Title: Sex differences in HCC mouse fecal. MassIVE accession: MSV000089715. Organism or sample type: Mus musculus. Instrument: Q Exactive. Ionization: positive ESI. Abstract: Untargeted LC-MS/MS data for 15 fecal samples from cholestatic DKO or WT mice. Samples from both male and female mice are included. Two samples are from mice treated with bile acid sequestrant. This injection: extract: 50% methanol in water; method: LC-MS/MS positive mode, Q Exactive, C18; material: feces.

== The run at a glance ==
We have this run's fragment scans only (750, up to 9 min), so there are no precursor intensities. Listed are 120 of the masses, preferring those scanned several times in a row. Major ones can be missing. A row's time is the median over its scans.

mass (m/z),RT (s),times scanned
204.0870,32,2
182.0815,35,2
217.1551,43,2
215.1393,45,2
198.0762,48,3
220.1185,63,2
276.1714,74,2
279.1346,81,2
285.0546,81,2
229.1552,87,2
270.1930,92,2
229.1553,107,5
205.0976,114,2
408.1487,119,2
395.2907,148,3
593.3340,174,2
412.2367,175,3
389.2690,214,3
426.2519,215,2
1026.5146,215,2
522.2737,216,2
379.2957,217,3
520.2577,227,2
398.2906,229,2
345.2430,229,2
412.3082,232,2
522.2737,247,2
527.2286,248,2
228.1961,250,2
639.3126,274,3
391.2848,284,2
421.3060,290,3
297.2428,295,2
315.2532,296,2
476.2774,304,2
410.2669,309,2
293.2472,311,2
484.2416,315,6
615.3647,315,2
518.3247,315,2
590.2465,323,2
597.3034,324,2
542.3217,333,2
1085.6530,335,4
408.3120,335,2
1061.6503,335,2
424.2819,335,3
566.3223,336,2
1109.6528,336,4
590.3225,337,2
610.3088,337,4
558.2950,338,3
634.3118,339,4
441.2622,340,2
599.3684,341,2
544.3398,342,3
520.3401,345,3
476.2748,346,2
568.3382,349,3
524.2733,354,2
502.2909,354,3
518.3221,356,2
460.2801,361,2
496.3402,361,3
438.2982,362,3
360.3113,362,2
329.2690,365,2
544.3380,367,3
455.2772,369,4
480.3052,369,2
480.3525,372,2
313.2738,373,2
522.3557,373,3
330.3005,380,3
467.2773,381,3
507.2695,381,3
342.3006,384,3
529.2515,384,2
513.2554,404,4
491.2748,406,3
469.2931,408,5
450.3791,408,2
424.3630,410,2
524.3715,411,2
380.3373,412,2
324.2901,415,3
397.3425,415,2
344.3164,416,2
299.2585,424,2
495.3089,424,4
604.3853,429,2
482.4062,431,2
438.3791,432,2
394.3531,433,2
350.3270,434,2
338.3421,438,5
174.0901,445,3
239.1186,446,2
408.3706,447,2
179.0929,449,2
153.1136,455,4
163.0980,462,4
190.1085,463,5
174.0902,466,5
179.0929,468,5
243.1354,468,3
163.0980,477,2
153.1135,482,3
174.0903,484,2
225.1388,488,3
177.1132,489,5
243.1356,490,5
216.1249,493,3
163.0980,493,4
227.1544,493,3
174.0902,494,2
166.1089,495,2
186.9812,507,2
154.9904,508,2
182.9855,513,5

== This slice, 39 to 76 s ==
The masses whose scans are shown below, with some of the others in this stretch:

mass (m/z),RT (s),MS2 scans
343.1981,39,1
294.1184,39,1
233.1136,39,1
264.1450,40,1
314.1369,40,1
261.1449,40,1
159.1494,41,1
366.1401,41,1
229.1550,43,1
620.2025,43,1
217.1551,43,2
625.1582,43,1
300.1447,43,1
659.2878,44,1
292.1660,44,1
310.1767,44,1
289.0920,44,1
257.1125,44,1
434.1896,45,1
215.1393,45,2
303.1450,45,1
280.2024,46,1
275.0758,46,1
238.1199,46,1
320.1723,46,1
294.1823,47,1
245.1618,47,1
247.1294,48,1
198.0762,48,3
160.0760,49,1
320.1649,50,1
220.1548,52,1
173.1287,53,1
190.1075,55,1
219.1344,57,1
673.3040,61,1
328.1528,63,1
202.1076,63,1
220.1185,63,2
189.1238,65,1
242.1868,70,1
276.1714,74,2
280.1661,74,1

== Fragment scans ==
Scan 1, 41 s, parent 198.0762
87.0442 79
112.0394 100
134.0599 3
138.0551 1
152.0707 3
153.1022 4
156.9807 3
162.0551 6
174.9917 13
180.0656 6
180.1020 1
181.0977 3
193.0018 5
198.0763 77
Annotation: Ion C9H12NO4+, likely [M+H]+ of C9H11NO4; structure open.
Annotated peaks:
- 198.0763 precursor
- 180.0656 C9H10NO3+
- 162.0551 C9H8NO2+
- 112.0394 C5H6NO2+
- 87.0442 C4H7O2+

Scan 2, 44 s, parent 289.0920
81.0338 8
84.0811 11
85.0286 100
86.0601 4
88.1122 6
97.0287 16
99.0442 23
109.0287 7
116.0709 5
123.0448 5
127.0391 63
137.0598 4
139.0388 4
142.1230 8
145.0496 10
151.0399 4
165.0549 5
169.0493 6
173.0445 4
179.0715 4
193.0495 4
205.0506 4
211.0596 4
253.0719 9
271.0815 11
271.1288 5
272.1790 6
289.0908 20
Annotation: Best formula C12H16O8 as [M+H]+; not identified further.
Annotated peaks:
- 289.0908 precursor
- 271.0815 C12H15O7+
- 253.0719 C12H13O6+
- 211.0596 C10H11O5+
- 179.0715 C10H11O3+
- 169.0493 C8H9O4+
- 165.0549 C9H9O3+
- 151.0399 C8H7O3+
- 145.0496 C6H9O4+
- 139.0388 C7H7O3+
- 137.0598 C8H9O2+
- 127.0391 C6H7O3+
- 123.0448 C7H7O2+
- 109.0287 C6H5O2+
- 99.0442 C5H7O2+
- 97.0287 C5H5O2+
- 85.0286 C4H5O2+
- 81.0338 C5H5O+

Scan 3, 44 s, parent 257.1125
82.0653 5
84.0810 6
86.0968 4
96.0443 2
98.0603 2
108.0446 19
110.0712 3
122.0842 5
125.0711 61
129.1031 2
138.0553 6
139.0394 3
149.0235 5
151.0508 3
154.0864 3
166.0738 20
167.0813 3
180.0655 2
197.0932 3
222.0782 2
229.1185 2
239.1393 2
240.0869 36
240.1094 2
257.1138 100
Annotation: [M+H]+ of C11H16N2O5; best candidate, uncertain: 1-(beta-Ribofuranosyl)-1,4-dihydronicotinamide, NC(=O)C1=CN(C2OC(CO)C(O)C2O)C=CC1.
Annotated peaks:
- 257.1138 precursor
- 240.0869 C11H14NO5+
- 197.0932 C9H13N2O3+
- 167.0813 C8H11N2O2+
- 166.0738 C8H10N2O2+•
- 154.0864 C8H12NO2+
- 151.0508 C7H7N2O2+
- 149.0235 C8H5O3+
- 139.0394 C7H7O3+
- 138.0553 C7H8NO2+
- 125.0711 C6H9N2O+
- 108.0446 C6H6NO+
- 86.0968 C5H12N+
- 84.0810 C5H10N+
- 82.0653 C5H8N+
Possible structures for C11H16N2O5 [M+H]+ (probability):
- 1-(beta-Ribofuranosyl)-1,4-dihydronicotinamide, NC(=O)C1=CN(C2OC(CO)C(O)C2O)C=CC1, p=54%
- NC(=O)C1=CN(C2(O)COC(CO)C2O)C=CC1, p=3%
- something else, p=43%

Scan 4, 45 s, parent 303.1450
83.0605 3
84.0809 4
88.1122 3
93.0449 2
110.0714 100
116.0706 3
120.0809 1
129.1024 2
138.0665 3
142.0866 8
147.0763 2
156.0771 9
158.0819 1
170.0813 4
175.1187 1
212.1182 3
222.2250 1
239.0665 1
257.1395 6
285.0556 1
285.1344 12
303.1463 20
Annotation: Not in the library, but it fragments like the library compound (O=C(Cc1ccccc1)NC(Cc1cnc[nH]1)C(=O)O) offset by +29.0265 = +CH3N. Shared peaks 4, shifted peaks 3. Ion C15H19N4O3+, neutral C15H18N4O3. Treat the relationship as a lead only.
Annotated peaks:
- 303.1463 precursor
- 285.1344 C15H17N4O2+
- 257.1395 C14H17N4O+
- 156.0771 C6H10N3O2+
- 120.0809 C8H10N+
- 110.0714 C5H8N3+
- 93.0449 C5H5N2+
- 83.0605 C4H7N2+

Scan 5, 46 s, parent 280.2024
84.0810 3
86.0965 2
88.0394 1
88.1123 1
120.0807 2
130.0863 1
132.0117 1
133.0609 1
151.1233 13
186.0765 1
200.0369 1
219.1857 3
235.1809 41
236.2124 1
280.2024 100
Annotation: Ion formula C15H26N3O2+; adduct and structure open. Class: Carboxylic acids and derivatives.
Annotated peaks:
- 280.2024 precursor
- 235.1809 C14H23N2O+
- 219.1857 C14H23N2+
- 151.1233 C9H15N2+
- 120.0807 C8H10N+
- 84.0810 C5H10N+

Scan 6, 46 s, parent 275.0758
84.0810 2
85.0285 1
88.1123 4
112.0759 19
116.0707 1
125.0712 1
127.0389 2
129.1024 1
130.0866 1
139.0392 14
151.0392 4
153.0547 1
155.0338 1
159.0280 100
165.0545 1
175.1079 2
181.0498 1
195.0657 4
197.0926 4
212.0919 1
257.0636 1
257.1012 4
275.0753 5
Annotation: [M+Na]+ of C10H12N4O4; best candidate, uncertain: Deoxyinosine, O=c1[nH]cnc2c1ncn2C1CC(O)C(CO)O1.
Annotated peaks:
- 275.0753 precursor
- 159.0280 C5H4N4NaO+
- 139.0392 C7H7O3+
- 112.0759 C6H10NO+
Possible structures for C10H12N4O4 [M+Na]+ (probability):
- Deoxyinosine, O=c1[nH]cnc2c1ncn2C1CC(O)C(CO)O1, p=56%
- something else, p=44%

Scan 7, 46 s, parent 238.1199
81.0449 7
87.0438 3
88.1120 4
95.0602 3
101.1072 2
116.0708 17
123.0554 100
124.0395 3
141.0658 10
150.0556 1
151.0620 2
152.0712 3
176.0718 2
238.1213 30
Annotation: Ion C11H16N3O3+, likely [M+H]+ of C11H15N3O3; structure open. Class: Carboxylic acids and derivatives.
Annotated peaks:
- 238.1213 precursor
- 141.0658 C6H9N2O2+
- 123.0554 C6H7N2O+
- 116.0708 C5H10NO2+
- 81.0449 C4H5N2+
Possible structures for C11H15N3O3 [M+H]+ (probability):
- O=C(O)C1CCCN1C(=O)CCc1c[nH]cn1 (in silico), p=21%
- something else, p=79%

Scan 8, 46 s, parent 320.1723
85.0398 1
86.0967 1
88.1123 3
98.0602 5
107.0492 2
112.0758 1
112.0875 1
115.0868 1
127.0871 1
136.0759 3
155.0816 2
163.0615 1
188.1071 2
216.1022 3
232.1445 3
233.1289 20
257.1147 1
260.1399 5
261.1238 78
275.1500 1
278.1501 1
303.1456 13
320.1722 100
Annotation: Likely N=C(N)NCCCC1NC(=O)C(Cc2ccc(O)cc2)NC1=O or a close isomer (C15H21N5O3, [M+H]+). Class: Carboxylic acids and derivatives.
Annotated peaks:
- 320.1722 precursor
- 303.1456 C15H19N4O3+
- 261.1238 C14H17N2O3+
- 260.1399 C14H18N3O2+
- 233.1289 C13H17N2O2+
- 98.0602 C5H8NO+
- 88.1123 C5H14N+

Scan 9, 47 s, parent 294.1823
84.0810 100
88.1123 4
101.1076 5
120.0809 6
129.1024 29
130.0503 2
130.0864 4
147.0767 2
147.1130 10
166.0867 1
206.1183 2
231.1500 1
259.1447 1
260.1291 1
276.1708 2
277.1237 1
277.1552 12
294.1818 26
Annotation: [M+H]+ of C15H23N3O3; a weak lead is Lysylphenylalanine, NCCCCC(N)C(=O)NC(Cc1ccccc1)C(=O)O or something close to it. Class: Carboxylic acids and derivatives.
Annotated peaks:
- 294.1818 precursor
- 277.1552 C15H21N2O3+
- 147.1130 C6H15N2O2+
- 130.0864 C6H12NO2+
- 129.1024 C6H13N2O+
- 120.0809 C8H10N+
- 101.1076 C5H13N2+
- 88.1123 C5H14N+
- 84.0810 C5H10N+

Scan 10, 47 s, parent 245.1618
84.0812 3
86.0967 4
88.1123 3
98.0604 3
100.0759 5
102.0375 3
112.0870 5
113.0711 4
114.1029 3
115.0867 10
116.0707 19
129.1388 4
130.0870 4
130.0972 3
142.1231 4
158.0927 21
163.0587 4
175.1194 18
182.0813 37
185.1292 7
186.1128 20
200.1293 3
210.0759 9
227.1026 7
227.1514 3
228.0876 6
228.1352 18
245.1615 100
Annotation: Ion C10H21N4O3+, likely [M+H]+ of C10H20N4O3; structure open. Class: Carboxylic acids and derivatives.
Annotated peaks:
- 245.1615 precursor
- 228.1352 C10H18N3O3+
- 227.1514 C10H19N4O2+
- 186.1128 C9H16NO3+
- 185.1292 C9H17N2O2+
- 175.1194 C6H15N4O2+
- 158.0927 C6H12N3O2+
- 142.1231 C8H16NO+
- 130.0972 C5H12N3O+
- 130.0870 C6H12NO2+
- 129.1388 C7H17N2+
- 116.0707 C5H10NO2+
- 115.0867 C5H11N2O+
- 114.1029 C5H12N3+
- 113.0711 C5H9N2O+
- 112.0870 C5H10N3+
- 100.0759 C5H10NO+
- 98.0604 C5H8NO+
- 88.1123 C5H14N+
- 86.0967 C5H12N+
- 84.0812 C5H10N+
Possible structures for C10H20N4O3 [M+H]+ (probability):
- C4:0 N-Acyl Arginine, CCCC(=O)NC(CCCNC(=N)N)C(=O)O (in silico), p=11%
- something else, p=89%

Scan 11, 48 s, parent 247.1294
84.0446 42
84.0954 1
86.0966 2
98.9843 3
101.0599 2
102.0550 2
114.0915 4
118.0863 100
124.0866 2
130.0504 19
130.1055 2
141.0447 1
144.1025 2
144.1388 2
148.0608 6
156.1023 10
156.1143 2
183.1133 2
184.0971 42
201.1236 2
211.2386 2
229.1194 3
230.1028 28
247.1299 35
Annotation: Likely gamma-glutamylvaline, CC(C)C(NC(=O)CCC(N)C(=O)O)C(=O)O (C10H18N2O5, [M+H]+). Class: Carboxylic acids and derivatives.
Annotated peaks:
- 247.1299 precursor
- 230.1028 C10H16NO5+
- 184.0971 C9H14NO3+
- 156.1023 C8H14NO2+
- 148.0608 C5H10NO4+
- 130.0504 C5H8NO3+ (piece *C(=O)CCC(N)C(=O)O)
- 118.0863 C5H12NO2+ (piece *NC(C(=O)O)C(C)C)
- 114.0915 C6H12NO+
- 84.0446 C4H6NO+
Possible structures for C10H18N2O5 [M+H]+ (probability):
- gamma-glutamylvaline, CC(C)C(NC(=O)CCC(N)C(=O)O)C(=O)O, p=72%
- 2-amino-5-[[(1S)-1-carboxybutyl]amino]-5-oxopentanoic acid, CCCC(NC(=O)CCC(N)C(=O)O)C(=O)O, p=8%
- something else, p=20%

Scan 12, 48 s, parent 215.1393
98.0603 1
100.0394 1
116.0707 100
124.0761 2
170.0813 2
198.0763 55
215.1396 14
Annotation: Ion formula C10H19N2O3+; adduct and structure open. Class: Carboxylic acids and derivatives.
Annotated peaks:
- 215.1396 precursor
- 116.0707 C5H10NO2+
Possible structures for C10H18N2O3 [M+H]+ (probability):
- Valylproline, CC(C)C(N)C(=O)N1CCCC1C(=O)O, p=26%
- something else, p=74%

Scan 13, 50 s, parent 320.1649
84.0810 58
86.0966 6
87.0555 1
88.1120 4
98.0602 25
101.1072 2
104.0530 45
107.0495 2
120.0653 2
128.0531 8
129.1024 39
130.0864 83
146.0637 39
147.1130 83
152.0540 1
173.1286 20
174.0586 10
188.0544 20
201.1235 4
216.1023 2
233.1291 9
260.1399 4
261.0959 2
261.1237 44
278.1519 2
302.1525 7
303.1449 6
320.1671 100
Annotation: Formula candidates: C13H26N3O4S+, score 0.56. If right, neutral C13H25N3O4S, [M+H]+. Assuming C13H26N3O4S+: peaks explained: 302.1525 C13H24N3O3S+, 233.1291 C13H17N2O2+, 201.1235 C9H17N2O3+, 174.0586 C7H12NO2S+, 173.1286 C8H17N2O2+, 147.1130 C6H15N2O2+, 146.0637 C6H12NOS+, 130.0864 C6H12NO2+, 129.1024 C6H13N2O+, 128.0531 C6H10NS+, 104.0530 C4H10NS+, 98.0602 C5H8NO+, 88.1120 C5H14N+, 86.0966 C5H12N+, 84.0810 C5H10N+. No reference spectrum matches.

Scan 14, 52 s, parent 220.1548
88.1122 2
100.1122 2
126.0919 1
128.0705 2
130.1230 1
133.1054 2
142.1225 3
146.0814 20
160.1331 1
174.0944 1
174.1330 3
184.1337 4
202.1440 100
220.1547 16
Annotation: Ion C10H22NO4+, likely [M+H]+ of C10H21NO4; structure open.
Annotated peaks:
- 220.1547 precursor
- 202.1440 C10H20NO3+
- 146.0814 C6H12NO3+

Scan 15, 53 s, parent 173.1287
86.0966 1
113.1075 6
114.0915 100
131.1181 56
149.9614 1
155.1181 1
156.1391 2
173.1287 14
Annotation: Ion formula C8H17N2O2+; adduct and structure open. Class: Carboxylic acids and derivatives.
Annotated peaks:
- 173.1287 precursor
- 131.1181 C6H15N2O+
- 114.0915 C6H12NO+
- 113.1075 C6H13N2+

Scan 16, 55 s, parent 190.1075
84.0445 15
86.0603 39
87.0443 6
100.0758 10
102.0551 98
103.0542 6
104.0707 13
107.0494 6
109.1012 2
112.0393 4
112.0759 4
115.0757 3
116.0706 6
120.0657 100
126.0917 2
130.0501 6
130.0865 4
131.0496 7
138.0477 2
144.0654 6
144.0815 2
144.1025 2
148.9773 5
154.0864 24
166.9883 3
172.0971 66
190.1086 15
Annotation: Ion formula C8H16NO4+; adduct and structure open. Class: Carboxylic acids and derivatives.
Annotated peaks:
- 190.1086 precursor
- 172.0971 C8H14NO3+
- 154.0864 C8H12NO2+
- 144.0654 C6H10NO3+
- 130.0501 C5H8NO3+
- 120.0657 C4H10NO3+
- 116.0706 C5H10NO2+
- 112.0759 C6H10NO+
- 107.0494 C7H7O+
- 104.0707 C4H10NO2+
- 102.0551 C4H8NO2+
- 100.0758 C5H10NO+
- 87.0443 C4H7O2+
- 86.0603 C4H8NO+
- 84.0445 C4H6NO+

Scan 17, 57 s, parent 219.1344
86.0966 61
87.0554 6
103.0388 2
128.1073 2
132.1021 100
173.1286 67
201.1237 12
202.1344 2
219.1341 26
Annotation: [M+H]+ of Serylleucine (C9H18N2O4); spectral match. CC(C)CC(NC(=O)C(N)CO)C(=O)O Stereochemistry is not determined. Belongs to Carboxylic acids and derivatives.
Annotated peaks:
- 219.1341 precursor
- 201.1237 C9H17N2O3+
- 173.1286 C8H17N2O2+
- 132.1021 C6H14NO2+
- 87.0554 C3H7N2O+
- 86.0966 C5H12N+

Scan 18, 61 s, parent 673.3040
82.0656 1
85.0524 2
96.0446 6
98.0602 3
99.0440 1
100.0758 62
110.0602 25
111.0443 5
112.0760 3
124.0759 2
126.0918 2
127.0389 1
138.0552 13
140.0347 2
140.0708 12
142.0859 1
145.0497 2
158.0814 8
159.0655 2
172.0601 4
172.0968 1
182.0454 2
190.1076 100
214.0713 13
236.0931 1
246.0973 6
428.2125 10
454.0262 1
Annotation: Small ions: 158.0814 C7H12NO3+, 140.0708 C7H10NO2+, 138.0552 C7H8NO2+, 110.0602 C6H8NO+, 100.0758 C5H10NO+, 96.0446 C5H6NO+. Formula candidates: C27H49N2O17+, score 0.41. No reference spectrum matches.

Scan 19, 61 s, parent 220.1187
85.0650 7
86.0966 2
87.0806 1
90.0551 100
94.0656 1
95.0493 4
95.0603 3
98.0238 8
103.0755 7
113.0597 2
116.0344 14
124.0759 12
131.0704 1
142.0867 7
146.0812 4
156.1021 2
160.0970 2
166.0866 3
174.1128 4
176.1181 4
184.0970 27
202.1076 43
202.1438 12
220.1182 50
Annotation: C9H17NO5, seen as [M+H]+. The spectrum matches pantothenic acid, CC(C)(CO)C(O)C(=O)NCCC(=O)O (MSI level 2). Compound class: Organic oxygen compounds > Organooxygen compounds.
Annotated peaks:
- 220.1182 precursor
- 202.1076 C9H16NO4+
- 184.0970 C9H14NO3+
- 174.1128 C8H16NO3+
- 166.0866 C9H12NO2+
- 160.0970 C7H14NO3+ (piece *CNC(=O)C(O)C(C)(C)CO)
- 156.1021 C8H14NO2+
- 142.0867 C7H12NO2+
- 131.0704 C6H11O3+ (piece *C(=O)C(O)C(C)(C)CO)
- 124.0759 C7H10NO+
- 116.0344 C4H6NO3+ (piece *C(=O)NCCC(=O)O)
- 113.0597 C6H9O2+
- 103.0755 C5H11O2+ (piece *C(O)C(C)(C)CO)
- 98.0238 C4H4NO2+
- 95.0493 C6H7O+
- 90.0551 C3H8NO2+
- 87.0806 C5H11O+
- 86.0966 C5H12N+
- 85.0650 C5H9O+

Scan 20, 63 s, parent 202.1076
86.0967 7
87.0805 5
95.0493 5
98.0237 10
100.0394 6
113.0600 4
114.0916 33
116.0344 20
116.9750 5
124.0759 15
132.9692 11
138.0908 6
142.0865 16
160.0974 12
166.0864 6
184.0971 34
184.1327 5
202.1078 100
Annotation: Ion formula C9H16NO4+; adduct and structure open.
Annotated peaks:
- 202.1078 precursor
- 184.0971 C9H14NO3+
- 166.0864 C9H12NO2+
- 160.0974 C7H14NO3+
- 142.0865 C7H12NO2+
- 138.0908 C8H12NO+
- 124.0759 C7H10NO+
- 116.0344 C4H6NO3+
- 114.0916 C6H12NO+
- 113.0600 C6H9O2+
- 100.0394 C4H6NO2+
- 98.0237 C4H4NO2+
- 95.0493 C6H7O+
- 87.0805 C5H11O+
- 86.0967 C5H12N+

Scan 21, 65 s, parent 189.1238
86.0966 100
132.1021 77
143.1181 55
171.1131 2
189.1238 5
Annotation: Ion C8H17N2O3+, likely [M+H]+ of C8H16N2O3; structure open. Class: Carboxylic acids and derivatives.
Annotated peaks:
- 189.1238 precursor
- 143.1181 C7H15N2O+
- 132.1021 C6H14NO2+
- 86.0966 C5H12N+
Possible structures for C8H16N2O3 [M+H]+ (probability):
- Gly-Ile, CCC(C)C(NC(=O)CN)C(=O)O, p=16%
- Gly-Leu, CC(C)CC(NC(=O)CN)C(=O)O, p=12%
- something else, p=72%

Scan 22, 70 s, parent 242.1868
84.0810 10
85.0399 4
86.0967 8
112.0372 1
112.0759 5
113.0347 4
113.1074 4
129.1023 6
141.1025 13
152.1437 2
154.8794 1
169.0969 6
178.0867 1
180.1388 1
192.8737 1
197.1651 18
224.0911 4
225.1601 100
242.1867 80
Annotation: Ion C12H24N3O2+, likely [M+H]+ of C12H23N3O2; structure open.
Annotated peaks:
- 242.1867 precursor
- 225.1601 C12H21N2O2+
- 197.1651 C11H21N2O+
- 169.0969 C8H13N2O2+
- 141.1025 C7H13N2O+
- 129.1023 C6H13N2O+
- 112.0759 C6H10NO+
- 86.0967 C5H12N+
- 84.0810 C5H10N+
Possible structures for C12H23N3O2 [M+H]+ (probability):
- 3-(4-aminobutyl)-6-(2-methylpropyl)piperazine-2,5-dione, CC(C)CC1NC(=O)C(CCCCN)NC1=O, p=40%
- 3-(4-aminobutyl)-6-[(2S)-butan-2-yl]piperazine-2,5-dione, CCC(C)C1NC(=O)C(CCCCN)NC1=O (in silico), p=10%
- something else, p=50%

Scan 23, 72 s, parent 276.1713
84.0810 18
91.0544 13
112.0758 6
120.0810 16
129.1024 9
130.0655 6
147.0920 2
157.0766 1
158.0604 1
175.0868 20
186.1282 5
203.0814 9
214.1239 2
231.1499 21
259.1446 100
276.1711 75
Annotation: Ion formula C15H22N3O2+; adduct and structure open. Class: Carboxylic acids and derivatives.
Annotated peaks:
- 276.1711 precursor
- 259.1446 C15H19N2O2+
- 231.1499 C14H19N2O+
- 203.0814 C11H11N2O2+
- 186.1282 C13H16N+
- 175.0868 C10H11N2O+
- 130.0655 C9H8N+
- 129.1024 C6H13N2O+
- 120.0810 C8H10N+
- 112.0758 C6H10NO+
- 91.0544 C7H7+
- 84.0810 C5H10N+
Possible structures for C15H21N3O2 [M+H]+ (probability):
- 3-(4-aminobutyl)-6-benzylpiperazine-2,5-dione, NCCCCC1NC(=O)C(Cc2ccccc2)NC1=O, p=41%
- something else, p=59%

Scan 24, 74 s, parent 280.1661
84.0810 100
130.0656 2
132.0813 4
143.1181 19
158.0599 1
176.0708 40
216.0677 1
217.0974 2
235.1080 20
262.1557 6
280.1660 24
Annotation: Ion formula C14H22N3O3+; adduct and structure open.
Annotated peaks:
- 280.1660 precursor
- 262.1557 C14H20N3O2+
- 235.1080 C12H15N2O3+
- 176.0708 C10H10NO2+
- 143.1181 C7H15N2O+
- 132.0813 C9H10N+
- 84.0810 C5H10N+

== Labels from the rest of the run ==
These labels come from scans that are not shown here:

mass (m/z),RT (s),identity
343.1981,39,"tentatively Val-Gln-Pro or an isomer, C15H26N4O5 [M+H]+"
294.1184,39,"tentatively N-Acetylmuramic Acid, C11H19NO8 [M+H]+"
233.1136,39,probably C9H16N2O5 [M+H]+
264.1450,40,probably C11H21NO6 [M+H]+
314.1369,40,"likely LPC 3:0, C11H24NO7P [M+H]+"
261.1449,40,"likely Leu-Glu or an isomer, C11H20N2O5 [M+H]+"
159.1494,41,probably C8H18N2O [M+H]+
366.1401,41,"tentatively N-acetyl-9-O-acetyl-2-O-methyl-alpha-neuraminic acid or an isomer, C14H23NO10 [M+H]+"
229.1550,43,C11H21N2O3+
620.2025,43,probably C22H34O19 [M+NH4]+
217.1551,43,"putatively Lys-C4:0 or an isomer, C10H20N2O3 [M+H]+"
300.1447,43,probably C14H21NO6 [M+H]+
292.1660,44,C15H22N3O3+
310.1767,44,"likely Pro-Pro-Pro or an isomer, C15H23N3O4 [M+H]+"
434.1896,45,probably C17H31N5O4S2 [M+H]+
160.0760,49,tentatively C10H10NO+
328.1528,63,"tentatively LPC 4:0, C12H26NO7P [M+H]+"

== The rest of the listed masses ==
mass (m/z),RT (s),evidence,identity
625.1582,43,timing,probably [M+Na]+ of the molecule that gives 620.2025 (C22H34O19)
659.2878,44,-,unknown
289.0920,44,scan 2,probably C12H16O8 [M+H]+
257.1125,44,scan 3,"tentatively 1-(beta-Ribofuranosyl)-1,4-dihydronicotinamide, C11H16N2O5 [M+H]+"
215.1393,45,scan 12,C10H19N2O3+
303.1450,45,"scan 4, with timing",probably [M+H-NH3]+ of the molecule that gives 320.1723 (likely N=C(N)NCCCC1NC(=O)C(Cc2ccc(O)cc2)NC1=O or an isomer)
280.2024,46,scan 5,C15H26N3O2+
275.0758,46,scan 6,"tentatively Deoxyinosine, C10H12N4O4 [M+Na]+"
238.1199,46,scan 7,probably C11H15N3O3 [M+H]+
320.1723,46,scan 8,"likely N=C(N)NCCCC1NC(=O)C(Cc2ccc(O)cc2)NC1=O or an isomer, C15H21N5O3 [M+H]+"
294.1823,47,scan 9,"tentatively Lysylphenylalanine or an isomer, C15H23N3O3 [M+H]+"
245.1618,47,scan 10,probably C10H20N4O3 [M+H]+
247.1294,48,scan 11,"likely gamma-glutamylvaline, C10H18N2O5 [M+H]+"
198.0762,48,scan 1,probably C9H11NO4 [M+H]+
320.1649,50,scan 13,unknown
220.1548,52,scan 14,probably C10H21NO4 [M+H]+
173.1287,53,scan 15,C8H17N2O2+
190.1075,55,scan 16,C8H16NO4+
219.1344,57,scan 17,"putatively Serylleucine or an isomer, C9H18N2O4 [M+H]+"
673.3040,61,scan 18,unknown
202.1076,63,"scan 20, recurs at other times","C9H16NO4+ (perhaps background, or a peak's tail)"
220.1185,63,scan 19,"putatively pantothenic acid, C9H17NO5 [M+H]+"
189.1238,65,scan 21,probably C8H16N2O3 [M+H]+
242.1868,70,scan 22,probably C12H23N3O2 [M+H]+
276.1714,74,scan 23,C15H22N3O2+
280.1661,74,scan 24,C14H22N3O3+

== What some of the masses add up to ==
- At 43 s, 2 masses probably come from one molecule, C22H34O19: 620.2025 [M+NH4]+ and 625.1582 [M+Na]+.
- At 46 s, 2 masses probably come from one molecule, likely N=C(N)NCCCC1NC(=O)C(Cc2ccc(O)cc2)NC1=O or an isomer (C15H21N5O3): 320.1723 [M+H]+ and 303.1450 [M+H-NH3]+.